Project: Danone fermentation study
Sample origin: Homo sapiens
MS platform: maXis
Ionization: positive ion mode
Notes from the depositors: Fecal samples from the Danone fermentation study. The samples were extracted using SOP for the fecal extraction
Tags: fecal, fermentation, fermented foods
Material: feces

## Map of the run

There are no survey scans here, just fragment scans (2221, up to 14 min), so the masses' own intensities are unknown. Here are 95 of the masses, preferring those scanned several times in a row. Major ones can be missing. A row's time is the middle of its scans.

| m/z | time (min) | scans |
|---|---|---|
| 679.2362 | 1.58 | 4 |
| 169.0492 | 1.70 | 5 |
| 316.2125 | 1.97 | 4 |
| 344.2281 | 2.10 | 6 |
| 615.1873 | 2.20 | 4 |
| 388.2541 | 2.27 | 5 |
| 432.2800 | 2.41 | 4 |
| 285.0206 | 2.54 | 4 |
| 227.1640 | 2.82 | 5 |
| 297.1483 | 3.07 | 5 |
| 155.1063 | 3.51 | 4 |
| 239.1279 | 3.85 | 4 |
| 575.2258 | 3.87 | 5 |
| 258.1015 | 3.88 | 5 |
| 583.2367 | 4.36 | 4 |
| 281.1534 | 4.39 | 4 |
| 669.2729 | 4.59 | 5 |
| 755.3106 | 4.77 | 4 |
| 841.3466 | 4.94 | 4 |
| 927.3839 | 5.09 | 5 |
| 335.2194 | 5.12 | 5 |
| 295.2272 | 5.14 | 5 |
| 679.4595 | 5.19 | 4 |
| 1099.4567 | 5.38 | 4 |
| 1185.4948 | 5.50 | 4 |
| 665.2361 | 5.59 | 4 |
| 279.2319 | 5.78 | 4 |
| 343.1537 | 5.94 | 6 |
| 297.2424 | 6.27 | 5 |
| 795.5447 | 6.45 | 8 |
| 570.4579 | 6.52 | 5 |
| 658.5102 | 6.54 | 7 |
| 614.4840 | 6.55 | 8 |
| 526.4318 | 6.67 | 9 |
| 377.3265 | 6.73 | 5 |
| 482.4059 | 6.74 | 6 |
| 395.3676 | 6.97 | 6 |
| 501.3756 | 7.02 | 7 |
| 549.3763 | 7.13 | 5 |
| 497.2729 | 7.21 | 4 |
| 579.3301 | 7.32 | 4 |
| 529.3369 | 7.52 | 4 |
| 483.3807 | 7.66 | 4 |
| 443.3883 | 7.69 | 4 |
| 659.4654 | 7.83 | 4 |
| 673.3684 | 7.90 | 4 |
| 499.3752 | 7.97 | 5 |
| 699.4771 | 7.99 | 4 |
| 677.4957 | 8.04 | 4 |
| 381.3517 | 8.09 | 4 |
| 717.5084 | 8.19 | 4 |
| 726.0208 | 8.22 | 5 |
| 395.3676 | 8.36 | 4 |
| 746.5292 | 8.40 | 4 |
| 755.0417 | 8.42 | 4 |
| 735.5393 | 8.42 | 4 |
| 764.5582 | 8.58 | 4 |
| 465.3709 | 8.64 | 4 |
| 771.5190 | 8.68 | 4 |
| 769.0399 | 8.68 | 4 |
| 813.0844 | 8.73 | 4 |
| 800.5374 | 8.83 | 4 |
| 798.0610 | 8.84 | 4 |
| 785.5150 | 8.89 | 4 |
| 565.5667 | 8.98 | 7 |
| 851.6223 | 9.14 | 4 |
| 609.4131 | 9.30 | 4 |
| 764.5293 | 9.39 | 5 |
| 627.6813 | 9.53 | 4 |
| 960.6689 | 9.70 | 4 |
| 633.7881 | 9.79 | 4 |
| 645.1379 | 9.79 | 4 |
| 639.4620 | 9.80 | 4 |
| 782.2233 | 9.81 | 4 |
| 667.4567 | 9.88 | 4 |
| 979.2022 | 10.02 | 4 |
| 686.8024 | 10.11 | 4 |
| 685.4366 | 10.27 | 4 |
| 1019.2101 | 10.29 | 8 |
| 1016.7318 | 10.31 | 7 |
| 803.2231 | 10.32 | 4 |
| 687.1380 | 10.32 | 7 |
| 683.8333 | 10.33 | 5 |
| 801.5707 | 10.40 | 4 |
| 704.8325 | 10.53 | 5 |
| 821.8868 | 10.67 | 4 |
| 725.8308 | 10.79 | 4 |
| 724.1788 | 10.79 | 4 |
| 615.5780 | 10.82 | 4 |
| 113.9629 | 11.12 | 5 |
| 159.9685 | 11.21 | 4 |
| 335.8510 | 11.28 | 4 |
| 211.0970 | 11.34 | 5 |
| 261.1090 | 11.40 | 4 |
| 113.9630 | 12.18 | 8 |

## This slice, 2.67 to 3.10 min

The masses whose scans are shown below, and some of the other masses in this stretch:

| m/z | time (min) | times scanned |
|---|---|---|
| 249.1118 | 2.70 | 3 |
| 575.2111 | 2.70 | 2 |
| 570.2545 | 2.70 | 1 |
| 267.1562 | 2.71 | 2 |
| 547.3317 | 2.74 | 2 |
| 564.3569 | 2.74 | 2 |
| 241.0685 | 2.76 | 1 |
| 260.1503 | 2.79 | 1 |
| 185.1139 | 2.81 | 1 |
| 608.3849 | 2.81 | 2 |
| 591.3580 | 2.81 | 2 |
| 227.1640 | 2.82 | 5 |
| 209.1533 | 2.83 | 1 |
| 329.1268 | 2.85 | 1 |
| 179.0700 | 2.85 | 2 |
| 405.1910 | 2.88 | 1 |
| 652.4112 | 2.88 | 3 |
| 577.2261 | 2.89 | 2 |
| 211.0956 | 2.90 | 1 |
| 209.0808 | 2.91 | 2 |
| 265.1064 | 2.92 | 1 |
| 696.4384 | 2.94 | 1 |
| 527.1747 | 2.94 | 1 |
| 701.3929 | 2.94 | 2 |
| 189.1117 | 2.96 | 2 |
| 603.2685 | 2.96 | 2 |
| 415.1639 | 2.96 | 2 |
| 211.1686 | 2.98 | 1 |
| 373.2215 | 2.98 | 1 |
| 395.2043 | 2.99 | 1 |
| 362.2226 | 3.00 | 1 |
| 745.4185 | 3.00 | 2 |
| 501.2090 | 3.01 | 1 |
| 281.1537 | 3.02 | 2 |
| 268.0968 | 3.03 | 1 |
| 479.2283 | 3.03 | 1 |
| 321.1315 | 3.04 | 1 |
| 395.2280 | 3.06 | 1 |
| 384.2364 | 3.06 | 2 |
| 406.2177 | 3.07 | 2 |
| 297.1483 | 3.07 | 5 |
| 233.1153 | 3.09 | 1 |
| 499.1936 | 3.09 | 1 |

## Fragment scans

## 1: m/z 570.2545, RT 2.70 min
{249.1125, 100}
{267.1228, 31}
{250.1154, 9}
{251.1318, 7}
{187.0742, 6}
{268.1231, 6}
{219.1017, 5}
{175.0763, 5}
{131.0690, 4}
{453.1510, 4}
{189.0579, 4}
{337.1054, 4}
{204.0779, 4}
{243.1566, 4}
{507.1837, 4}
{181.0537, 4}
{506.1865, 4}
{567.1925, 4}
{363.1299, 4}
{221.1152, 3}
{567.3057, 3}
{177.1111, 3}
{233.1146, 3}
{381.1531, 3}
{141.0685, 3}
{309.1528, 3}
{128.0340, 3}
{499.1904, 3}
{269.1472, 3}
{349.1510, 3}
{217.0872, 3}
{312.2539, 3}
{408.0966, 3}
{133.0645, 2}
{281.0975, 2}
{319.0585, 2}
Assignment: [M+NH4]+ of C27H36O12. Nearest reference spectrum Lyoniside, COc1cc(C2c3c(cc(OC)c(O)c3OC)CC(CO)C2COC2OCC(O)C(O)C2O)cc(OC)c1O; the fit is partial, so an isomer is as likely.
Assigned peaks: 219.1017: C13H15O3+; 249.1125: C14H17O4+; 267.1228: C14H19O5+; 381.1531: C19H25O8+

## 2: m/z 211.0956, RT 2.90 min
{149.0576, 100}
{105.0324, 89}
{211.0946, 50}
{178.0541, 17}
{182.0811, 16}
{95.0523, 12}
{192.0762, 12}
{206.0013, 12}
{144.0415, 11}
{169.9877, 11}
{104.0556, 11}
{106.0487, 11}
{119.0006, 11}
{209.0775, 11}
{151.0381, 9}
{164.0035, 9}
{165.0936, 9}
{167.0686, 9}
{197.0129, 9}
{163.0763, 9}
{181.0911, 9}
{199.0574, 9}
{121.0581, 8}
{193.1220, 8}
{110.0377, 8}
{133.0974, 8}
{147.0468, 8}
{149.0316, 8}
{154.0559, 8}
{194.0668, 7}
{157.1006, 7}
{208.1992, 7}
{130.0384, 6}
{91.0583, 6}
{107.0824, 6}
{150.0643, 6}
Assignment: Ion formula C11H15O4+; adduct and structure open. A better scan would help confirm this. Much of the strong signal is not assigned to this ion.

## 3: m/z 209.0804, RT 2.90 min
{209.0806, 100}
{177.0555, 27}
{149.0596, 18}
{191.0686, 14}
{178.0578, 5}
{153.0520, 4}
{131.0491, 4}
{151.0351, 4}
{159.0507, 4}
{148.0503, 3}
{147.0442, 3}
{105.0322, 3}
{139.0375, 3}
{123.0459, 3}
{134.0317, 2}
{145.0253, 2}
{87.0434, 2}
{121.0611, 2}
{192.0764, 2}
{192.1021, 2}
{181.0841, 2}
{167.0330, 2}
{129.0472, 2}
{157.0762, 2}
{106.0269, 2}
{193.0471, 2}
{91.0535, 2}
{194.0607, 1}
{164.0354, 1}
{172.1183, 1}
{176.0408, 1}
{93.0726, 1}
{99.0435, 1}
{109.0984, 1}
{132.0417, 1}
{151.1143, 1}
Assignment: Ion formula C11H13O4+; adduct and structure open. A better scan would help confirm this.

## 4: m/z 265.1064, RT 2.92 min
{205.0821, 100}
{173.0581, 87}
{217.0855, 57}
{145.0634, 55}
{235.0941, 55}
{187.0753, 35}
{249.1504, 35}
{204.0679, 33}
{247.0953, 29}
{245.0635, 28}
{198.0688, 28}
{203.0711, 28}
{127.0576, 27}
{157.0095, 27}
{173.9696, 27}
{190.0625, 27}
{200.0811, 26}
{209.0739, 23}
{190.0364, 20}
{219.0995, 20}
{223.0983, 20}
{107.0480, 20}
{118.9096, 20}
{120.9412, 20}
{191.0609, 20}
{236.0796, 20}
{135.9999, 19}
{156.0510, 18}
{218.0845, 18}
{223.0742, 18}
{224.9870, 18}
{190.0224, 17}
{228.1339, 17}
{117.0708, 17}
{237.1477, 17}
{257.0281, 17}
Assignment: Ion formula C14H17O5+; adduct and structure open.

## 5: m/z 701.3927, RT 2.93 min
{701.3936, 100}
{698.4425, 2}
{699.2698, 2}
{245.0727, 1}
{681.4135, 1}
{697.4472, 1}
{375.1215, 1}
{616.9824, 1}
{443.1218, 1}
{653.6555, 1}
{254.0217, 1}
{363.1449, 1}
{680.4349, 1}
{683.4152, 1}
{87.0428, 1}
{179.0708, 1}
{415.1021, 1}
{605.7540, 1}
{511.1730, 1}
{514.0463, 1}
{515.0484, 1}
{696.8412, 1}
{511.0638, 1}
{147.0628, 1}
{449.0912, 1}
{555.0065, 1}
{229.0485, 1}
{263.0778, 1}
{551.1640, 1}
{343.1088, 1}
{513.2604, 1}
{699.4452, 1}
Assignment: Tentative composition C30H62NaO16+. This ion alone may not settle the call.

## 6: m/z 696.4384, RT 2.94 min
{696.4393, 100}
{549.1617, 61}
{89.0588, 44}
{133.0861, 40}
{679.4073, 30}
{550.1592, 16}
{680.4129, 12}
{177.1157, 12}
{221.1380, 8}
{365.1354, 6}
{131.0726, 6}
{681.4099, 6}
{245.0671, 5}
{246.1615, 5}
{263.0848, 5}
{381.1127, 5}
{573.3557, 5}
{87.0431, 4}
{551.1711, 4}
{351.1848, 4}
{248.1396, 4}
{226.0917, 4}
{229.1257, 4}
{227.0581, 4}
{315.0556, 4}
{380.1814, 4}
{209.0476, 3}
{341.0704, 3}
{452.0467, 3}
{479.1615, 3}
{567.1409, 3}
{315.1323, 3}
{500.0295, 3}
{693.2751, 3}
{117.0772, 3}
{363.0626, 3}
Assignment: Tentative composition C30H66NO16+.
Assigned peaks: 87.0431: C4H7O2+; 89.0588: C4H9O2+; 133.0861: C6H13O3+; 221.1380: C10H21O5+; 226.0917: C7H16NO7+; 263.0848: C21H11+; 315.0556: C9H15O12+; 341.0704: C11H17O12+; 679.4073: C30H63O16+ (loss of NH3); 696.4393: precursor

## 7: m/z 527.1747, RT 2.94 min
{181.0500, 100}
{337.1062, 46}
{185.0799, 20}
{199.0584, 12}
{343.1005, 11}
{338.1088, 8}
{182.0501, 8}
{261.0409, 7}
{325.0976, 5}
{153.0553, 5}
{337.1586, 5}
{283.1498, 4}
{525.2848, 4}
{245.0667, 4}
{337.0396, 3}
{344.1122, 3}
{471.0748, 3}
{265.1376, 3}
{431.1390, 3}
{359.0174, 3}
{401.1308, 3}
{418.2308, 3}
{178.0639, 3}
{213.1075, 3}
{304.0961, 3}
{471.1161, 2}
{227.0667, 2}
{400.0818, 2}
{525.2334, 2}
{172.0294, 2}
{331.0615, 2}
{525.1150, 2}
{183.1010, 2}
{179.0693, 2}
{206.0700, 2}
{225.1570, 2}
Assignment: Tentatively COc1cc(C(=O)OCC2OC(Oc3cc(OC)c(OC)c(OC)c3)C(O)C(O)C2O)cc(OC)c1O or a related isomer (C24H30O13, [M+H]+). A better scan would help confirm this.
Assigned peaks: 153.0553: C8H9O3+; 181.0500: C9H9O4+; 185.0799: C9H13O4+; 343.1005: C15H19O9+
Structure candidates for C24H30O13 [M+H]+, most likely first: 0.10 COc1cc(C(=O)OCC2OC(Oc3cc(OC)c(OC)c(OC)c3)C(O)C(O)C2O)cc(OC)c1O; 0.03 COc1cc(OC)c(OC2OC(COC(=O)c3cc(OC)c(O)c(OC)c3)C(O)C(O)C2O)c(OC)c1 (in silico); 0.87 not listed

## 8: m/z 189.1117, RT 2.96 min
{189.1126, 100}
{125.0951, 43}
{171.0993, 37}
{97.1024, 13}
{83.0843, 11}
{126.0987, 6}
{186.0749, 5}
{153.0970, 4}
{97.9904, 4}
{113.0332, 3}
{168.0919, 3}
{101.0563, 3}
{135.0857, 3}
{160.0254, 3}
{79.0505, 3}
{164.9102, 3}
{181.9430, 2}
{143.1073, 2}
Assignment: Ion formula C9H17O4+; adduct and structure open. A better scan would help confirm this.

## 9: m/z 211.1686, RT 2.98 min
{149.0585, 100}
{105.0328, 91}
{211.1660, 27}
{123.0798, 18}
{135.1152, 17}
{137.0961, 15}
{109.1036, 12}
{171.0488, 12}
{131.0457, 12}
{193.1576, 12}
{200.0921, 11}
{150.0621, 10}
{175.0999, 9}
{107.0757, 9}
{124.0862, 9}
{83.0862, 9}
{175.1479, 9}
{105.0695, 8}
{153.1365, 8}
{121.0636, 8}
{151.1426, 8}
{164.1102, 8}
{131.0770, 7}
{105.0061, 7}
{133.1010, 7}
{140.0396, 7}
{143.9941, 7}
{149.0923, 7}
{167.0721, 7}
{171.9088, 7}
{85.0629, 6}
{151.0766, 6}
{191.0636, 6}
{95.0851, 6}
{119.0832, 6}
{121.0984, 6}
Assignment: Tentative composition C13H23O2+.

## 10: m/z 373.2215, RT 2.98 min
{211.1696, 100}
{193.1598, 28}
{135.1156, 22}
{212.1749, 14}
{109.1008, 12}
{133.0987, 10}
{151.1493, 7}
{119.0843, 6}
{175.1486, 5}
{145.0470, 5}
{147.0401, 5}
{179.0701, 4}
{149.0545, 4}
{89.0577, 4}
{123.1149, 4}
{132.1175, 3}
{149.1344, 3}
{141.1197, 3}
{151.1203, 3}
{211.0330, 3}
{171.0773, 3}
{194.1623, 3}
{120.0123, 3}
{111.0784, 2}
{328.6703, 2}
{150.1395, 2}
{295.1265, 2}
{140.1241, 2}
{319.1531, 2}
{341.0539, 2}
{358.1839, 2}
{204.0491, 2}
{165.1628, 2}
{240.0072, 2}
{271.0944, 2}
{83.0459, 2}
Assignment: Ion C19H33O7+, likely [M+H]+ of C19H32O7; structure open. A better scan would help confirm this.
Assigned peaks: 109.1008: C8H13+; 175.1486: C13H19+; 179.0701: C10H11O3+; 211.1696: C13H23O2+

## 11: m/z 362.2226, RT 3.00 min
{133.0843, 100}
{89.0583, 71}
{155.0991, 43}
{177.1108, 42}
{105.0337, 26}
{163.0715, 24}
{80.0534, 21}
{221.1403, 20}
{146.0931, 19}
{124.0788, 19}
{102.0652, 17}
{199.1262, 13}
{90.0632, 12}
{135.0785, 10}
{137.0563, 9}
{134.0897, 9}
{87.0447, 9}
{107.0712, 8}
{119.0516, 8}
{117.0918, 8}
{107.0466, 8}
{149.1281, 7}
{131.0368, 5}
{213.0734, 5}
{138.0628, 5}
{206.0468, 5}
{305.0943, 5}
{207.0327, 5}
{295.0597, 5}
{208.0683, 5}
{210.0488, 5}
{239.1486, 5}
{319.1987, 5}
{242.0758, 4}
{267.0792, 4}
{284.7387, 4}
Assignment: Low-mass fragments fit 149.1281 C6H17N2O2+, 102.0652 C3H8N3O+, 87.0447 C4H7O2+.

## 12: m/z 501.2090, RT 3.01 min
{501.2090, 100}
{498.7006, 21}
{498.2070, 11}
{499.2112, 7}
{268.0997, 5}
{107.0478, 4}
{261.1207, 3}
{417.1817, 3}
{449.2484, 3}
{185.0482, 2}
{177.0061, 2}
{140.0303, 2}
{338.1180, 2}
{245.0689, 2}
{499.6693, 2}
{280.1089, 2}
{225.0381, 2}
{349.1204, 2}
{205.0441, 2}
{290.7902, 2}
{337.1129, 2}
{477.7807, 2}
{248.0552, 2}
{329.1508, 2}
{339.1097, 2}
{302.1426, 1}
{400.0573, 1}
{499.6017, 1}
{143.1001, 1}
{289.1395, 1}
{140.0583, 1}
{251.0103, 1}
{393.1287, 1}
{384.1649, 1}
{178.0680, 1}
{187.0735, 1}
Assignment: Tentative composition C25H34NaO9+. A better scan would help confirm this.

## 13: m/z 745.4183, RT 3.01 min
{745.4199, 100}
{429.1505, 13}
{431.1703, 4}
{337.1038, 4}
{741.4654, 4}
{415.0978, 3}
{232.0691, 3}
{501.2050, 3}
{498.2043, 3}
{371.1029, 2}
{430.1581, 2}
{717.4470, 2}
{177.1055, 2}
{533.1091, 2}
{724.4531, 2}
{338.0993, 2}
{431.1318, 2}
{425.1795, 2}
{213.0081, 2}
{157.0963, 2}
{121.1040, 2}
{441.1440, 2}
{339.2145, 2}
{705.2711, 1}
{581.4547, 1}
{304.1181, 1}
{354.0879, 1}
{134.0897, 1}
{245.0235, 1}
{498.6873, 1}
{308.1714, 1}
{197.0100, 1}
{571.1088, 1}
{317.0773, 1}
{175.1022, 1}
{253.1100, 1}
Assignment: Tentative composition C32H66NaO17+. This ion alone may not settle the call.

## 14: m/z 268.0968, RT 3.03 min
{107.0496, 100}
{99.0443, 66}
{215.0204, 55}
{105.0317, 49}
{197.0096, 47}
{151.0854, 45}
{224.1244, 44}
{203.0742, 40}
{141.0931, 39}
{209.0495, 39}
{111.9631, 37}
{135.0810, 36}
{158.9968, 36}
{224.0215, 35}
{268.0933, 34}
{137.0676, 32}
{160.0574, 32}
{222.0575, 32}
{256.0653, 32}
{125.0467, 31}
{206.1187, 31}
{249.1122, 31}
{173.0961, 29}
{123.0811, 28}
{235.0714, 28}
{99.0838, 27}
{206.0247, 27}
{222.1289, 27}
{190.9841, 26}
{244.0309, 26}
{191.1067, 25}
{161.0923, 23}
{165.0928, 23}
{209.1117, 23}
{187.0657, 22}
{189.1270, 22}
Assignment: Tentative composition C16H14NO3+.

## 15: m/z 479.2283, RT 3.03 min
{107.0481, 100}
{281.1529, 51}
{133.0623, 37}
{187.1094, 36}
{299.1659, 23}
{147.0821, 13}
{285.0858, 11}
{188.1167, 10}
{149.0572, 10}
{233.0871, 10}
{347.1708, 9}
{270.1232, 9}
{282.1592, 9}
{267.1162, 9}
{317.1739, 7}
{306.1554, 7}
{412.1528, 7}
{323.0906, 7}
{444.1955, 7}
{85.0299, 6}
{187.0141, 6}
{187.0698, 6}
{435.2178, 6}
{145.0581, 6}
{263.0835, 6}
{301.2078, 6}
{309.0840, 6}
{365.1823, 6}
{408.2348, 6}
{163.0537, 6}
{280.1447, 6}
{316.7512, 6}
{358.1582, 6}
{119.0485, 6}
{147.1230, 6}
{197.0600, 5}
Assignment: Ion C25H35O9+, likely [M+H]+ of C25H34O9; structure open.
Assigned peaks: 107.0481: C7H7O+; 119.0485: C8H7O+; 163.0537: C13H7+; 197.0600: C13H9O2+; 281.1529: C19H21O2+; 317.1739: C19H25O4+; 347.1708: C16H27O8+
Structure candidates for C25H34O9 [M+H]+, most likely first: 0.29 OCC1OC(OC(CCc2ccc(O)cc2)CC(O)CCc2ccc(O)cc2)C(O)C(O)C1O; 0.15 OCC1OC(OC(CCCCc2ccc(O)c(O)c2)CCc2ccc(O)cc2)C(O)C(O)C1O; 0.04 OCC1OC(OC(CCc2ccc(O)cc2)C(O)CCCc2ccc(O)cc2)C(O)C(O)C1O; 0.52 not listed

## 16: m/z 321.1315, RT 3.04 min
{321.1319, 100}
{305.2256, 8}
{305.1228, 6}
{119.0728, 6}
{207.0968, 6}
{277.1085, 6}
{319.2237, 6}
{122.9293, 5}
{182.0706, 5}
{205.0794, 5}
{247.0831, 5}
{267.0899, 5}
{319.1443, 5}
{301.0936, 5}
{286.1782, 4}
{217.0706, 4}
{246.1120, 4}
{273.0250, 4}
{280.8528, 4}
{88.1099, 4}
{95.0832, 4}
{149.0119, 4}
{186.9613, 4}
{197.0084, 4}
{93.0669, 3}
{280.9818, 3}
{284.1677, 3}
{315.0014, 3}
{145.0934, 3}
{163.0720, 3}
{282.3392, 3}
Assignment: Tentative composition C17H21O6+. A better scan would help confirm this.

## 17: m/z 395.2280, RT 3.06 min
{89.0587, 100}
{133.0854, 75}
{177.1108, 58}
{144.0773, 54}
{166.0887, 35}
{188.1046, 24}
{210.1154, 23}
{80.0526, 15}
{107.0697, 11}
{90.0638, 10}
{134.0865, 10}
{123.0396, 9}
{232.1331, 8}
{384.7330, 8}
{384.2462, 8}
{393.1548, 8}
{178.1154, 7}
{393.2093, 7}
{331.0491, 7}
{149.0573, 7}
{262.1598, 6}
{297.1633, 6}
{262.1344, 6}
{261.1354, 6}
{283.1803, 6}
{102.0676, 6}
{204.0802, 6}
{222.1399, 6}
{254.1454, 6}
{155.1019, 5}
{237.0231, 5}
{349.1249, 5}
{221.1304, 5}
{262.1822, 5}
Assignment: Low-mass fragments fit 107.0697 C4H11O3+, 89.0587 C4H9O2+. Commonly read as 89.0587 (polyethylene glycol unit), though other structures fit.

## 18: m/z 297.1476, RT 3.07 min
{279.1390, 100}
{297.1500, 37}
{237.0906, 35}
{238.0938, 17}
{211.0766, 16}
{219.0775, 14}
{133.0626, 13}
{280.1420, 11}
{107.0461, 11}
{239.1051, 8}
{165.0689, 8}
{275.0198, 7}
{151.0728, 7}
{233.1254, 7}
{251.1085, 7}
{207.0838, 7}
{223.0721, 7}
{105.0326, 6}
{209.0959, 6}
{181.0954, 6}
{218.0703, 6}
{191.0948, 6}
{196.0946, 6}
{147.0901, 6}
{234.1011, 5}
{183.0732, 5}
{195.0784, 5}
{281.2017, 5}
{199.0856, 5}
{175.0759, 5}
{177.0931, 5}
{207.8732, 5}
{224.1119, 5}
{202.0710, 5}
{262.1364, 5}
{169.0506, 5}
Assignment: Ion C19H21O3+, likely [M+H]+ of C19H20O3; structure open.
Assigned peaks: 105.0326: C7H5O+; 165.0689: C13H9+; 175.0759: C11H11O2+; 209.0959: C15H13O+ (loss of C4H8O2); 237.0906: C16H13O2+ (loss of C3H8O); 239.1051: C16H15O2+ (loss of C3H6O); 279.1390: C19H19O2+ (loss of H2O); 297.1500: precursor
Structure candidates for C19H20O3 [M+H]+, most likely first: 0.25 Cryptotanshinone, CC1COC2=C1C(=O)C(=O)c1c2ccc2c1CCCC2(C)C; 0.07 C=CCc1cc(-c2cc(CC3OC3C)ccc2O)ccc1O; 0.68 not listed

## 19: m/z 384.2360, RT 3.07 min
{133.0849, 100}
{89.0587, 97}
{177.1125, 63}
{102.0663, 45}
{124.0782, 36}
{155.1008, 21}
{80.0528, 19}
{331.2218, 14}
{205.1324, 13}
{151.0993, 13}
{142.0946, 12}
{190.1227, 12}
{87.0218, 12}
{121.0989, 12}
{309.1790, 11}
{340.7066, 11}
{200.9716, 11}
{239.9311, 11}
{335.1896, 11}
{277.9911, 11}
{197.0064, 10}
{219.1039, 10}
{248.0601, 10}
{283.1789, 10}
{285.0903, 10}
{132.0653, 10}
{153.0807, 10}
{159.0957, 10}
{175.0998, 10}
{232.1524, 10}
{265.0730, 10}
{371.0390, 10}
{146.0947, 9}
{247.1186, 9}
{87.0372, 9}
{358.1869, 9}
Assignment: Tentative composition C20H34NO6+. A better scan would help confirm this.
Assigned peaks: 89.0587: C4H9O2+; 132.0653: C5H10NO3+; 133.0849: C6H13O3+; 151.0993: C9H13NO+•; 177.1125: C8H17O4+; 190.1227: C12H16NO+; 247.1186: C11H19O6+; 283.1789: C15H25NO4+•

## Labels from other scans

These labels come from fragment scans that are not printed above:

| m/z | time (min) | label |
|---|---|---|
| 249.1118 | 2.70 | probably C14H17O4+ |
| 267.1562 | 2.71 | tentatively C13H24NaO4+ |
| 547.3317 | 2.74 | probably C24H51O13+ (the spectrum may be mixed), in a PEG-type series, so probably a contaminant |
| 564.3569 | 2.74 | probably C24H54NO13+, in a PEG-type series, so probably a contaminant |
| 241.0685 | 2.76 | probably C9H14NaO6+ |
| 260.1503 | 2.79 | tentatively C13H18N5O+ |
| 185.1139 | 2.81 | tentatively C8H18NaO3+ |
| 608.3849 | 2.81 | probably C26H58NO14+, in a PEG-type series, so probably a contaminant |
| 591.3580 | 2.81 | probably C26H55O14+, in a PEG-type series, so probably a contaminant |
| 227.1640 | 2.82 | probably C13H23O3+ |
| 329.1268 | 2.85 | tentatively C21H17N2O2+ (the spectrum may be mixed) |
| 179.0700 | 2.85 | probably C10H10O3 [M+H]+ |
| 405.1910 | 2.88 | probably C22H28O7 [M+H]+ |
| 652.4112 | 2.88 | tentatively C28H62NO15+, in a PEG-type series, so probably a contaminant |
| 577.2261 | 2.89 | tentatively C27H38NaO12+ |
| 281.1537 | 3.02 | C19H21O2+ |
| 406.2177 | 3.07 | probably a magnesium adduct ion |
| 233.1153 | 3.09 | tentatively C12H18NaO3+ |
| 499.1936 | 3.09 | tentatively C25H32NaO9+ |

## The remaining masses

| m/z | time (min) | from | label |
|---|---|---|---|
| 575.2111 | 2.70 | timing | probably [M+Na]+ of the molecule that gives 570.2545 (tentatively Lyoniside or an isomer) |
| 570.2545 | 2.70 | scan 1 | tentatively Lyoniside or an isomer, C27H36O12 [M+NH4]+ |
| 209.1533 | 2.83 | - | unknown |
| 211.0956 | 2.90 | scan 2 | probably C11H15O4+ (the spectrum may be mixed) |
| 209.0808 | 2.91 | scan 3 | probably C11H13O4+ |
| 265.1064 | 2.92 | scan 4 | probably C14H17O5+ |
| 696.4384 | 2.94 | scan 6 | tentatively C30H66NO16+, in a PEG-type series, so probably a contaminant |
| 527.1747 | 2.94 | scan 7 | tentatively COc1cc(C(=O)OCC2OC(Oc3cc(OC)c(OC)c(OC)c3)C(O)C(O)C2O)cc(OC)c1O or an isomer, C24H30O13 [M+H]+ |
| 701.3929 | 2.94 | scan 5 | tentatively C30H62NaO16+ |
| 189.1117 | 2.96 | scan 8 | probably C9H17O4+ |
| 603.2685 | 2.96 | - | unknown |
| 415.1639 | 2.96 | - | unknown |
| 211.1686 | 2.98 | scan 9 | tentatively C13H23O2+ |
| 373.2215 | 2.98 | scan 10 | probably C19H32O7 [M+H]+ |
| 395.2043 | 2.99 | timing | probably [M+Na]+ of the molecule that gives 373.2215 (C19H32O7) |
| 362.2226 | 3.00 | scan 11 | unknown |
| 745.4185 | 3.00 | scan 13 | tentatively C32H66NaO17+ |
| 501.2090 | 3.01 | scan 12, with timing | probably [M+Na]+ of the molecule that gives 479.2283 (C25H34O9) |
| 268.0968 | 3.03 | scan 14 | tentatively C16H14NO3+ |
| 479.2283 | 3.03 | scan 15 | probably C25H34O9 [M+H]+ |
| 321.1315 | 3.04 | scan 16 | tentatively C17H21O6+ |
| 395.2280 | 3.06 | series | likely a PEG-type polymer or detergent, one of a series with steps of C2H4O |
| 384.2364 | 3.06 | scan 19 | tentatively C20H34NO6+, in a PEG-type series, so probably a contaminant |
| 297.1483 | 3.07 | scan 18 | probably C19H20O3 [M+H]+ |

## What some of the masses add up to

- At 2.70 min, 2 masses probably come from one molecule, tentatively Lyoniside or an isomer (C27H36O12): 570.2545 [M+NH4]+ and 575.2111 [M+Na]+.
- At 2.98 min, 2 masses probably come from one molecule, C19H32O7: 373.2215 [M+H]+ and 395.2043 [M+Na]+.
- At 3.03 min, 2 masses probably come from one molecule, C25H34O9: 479.2283 [M+H]+ and 501.2090 [M+Na]+.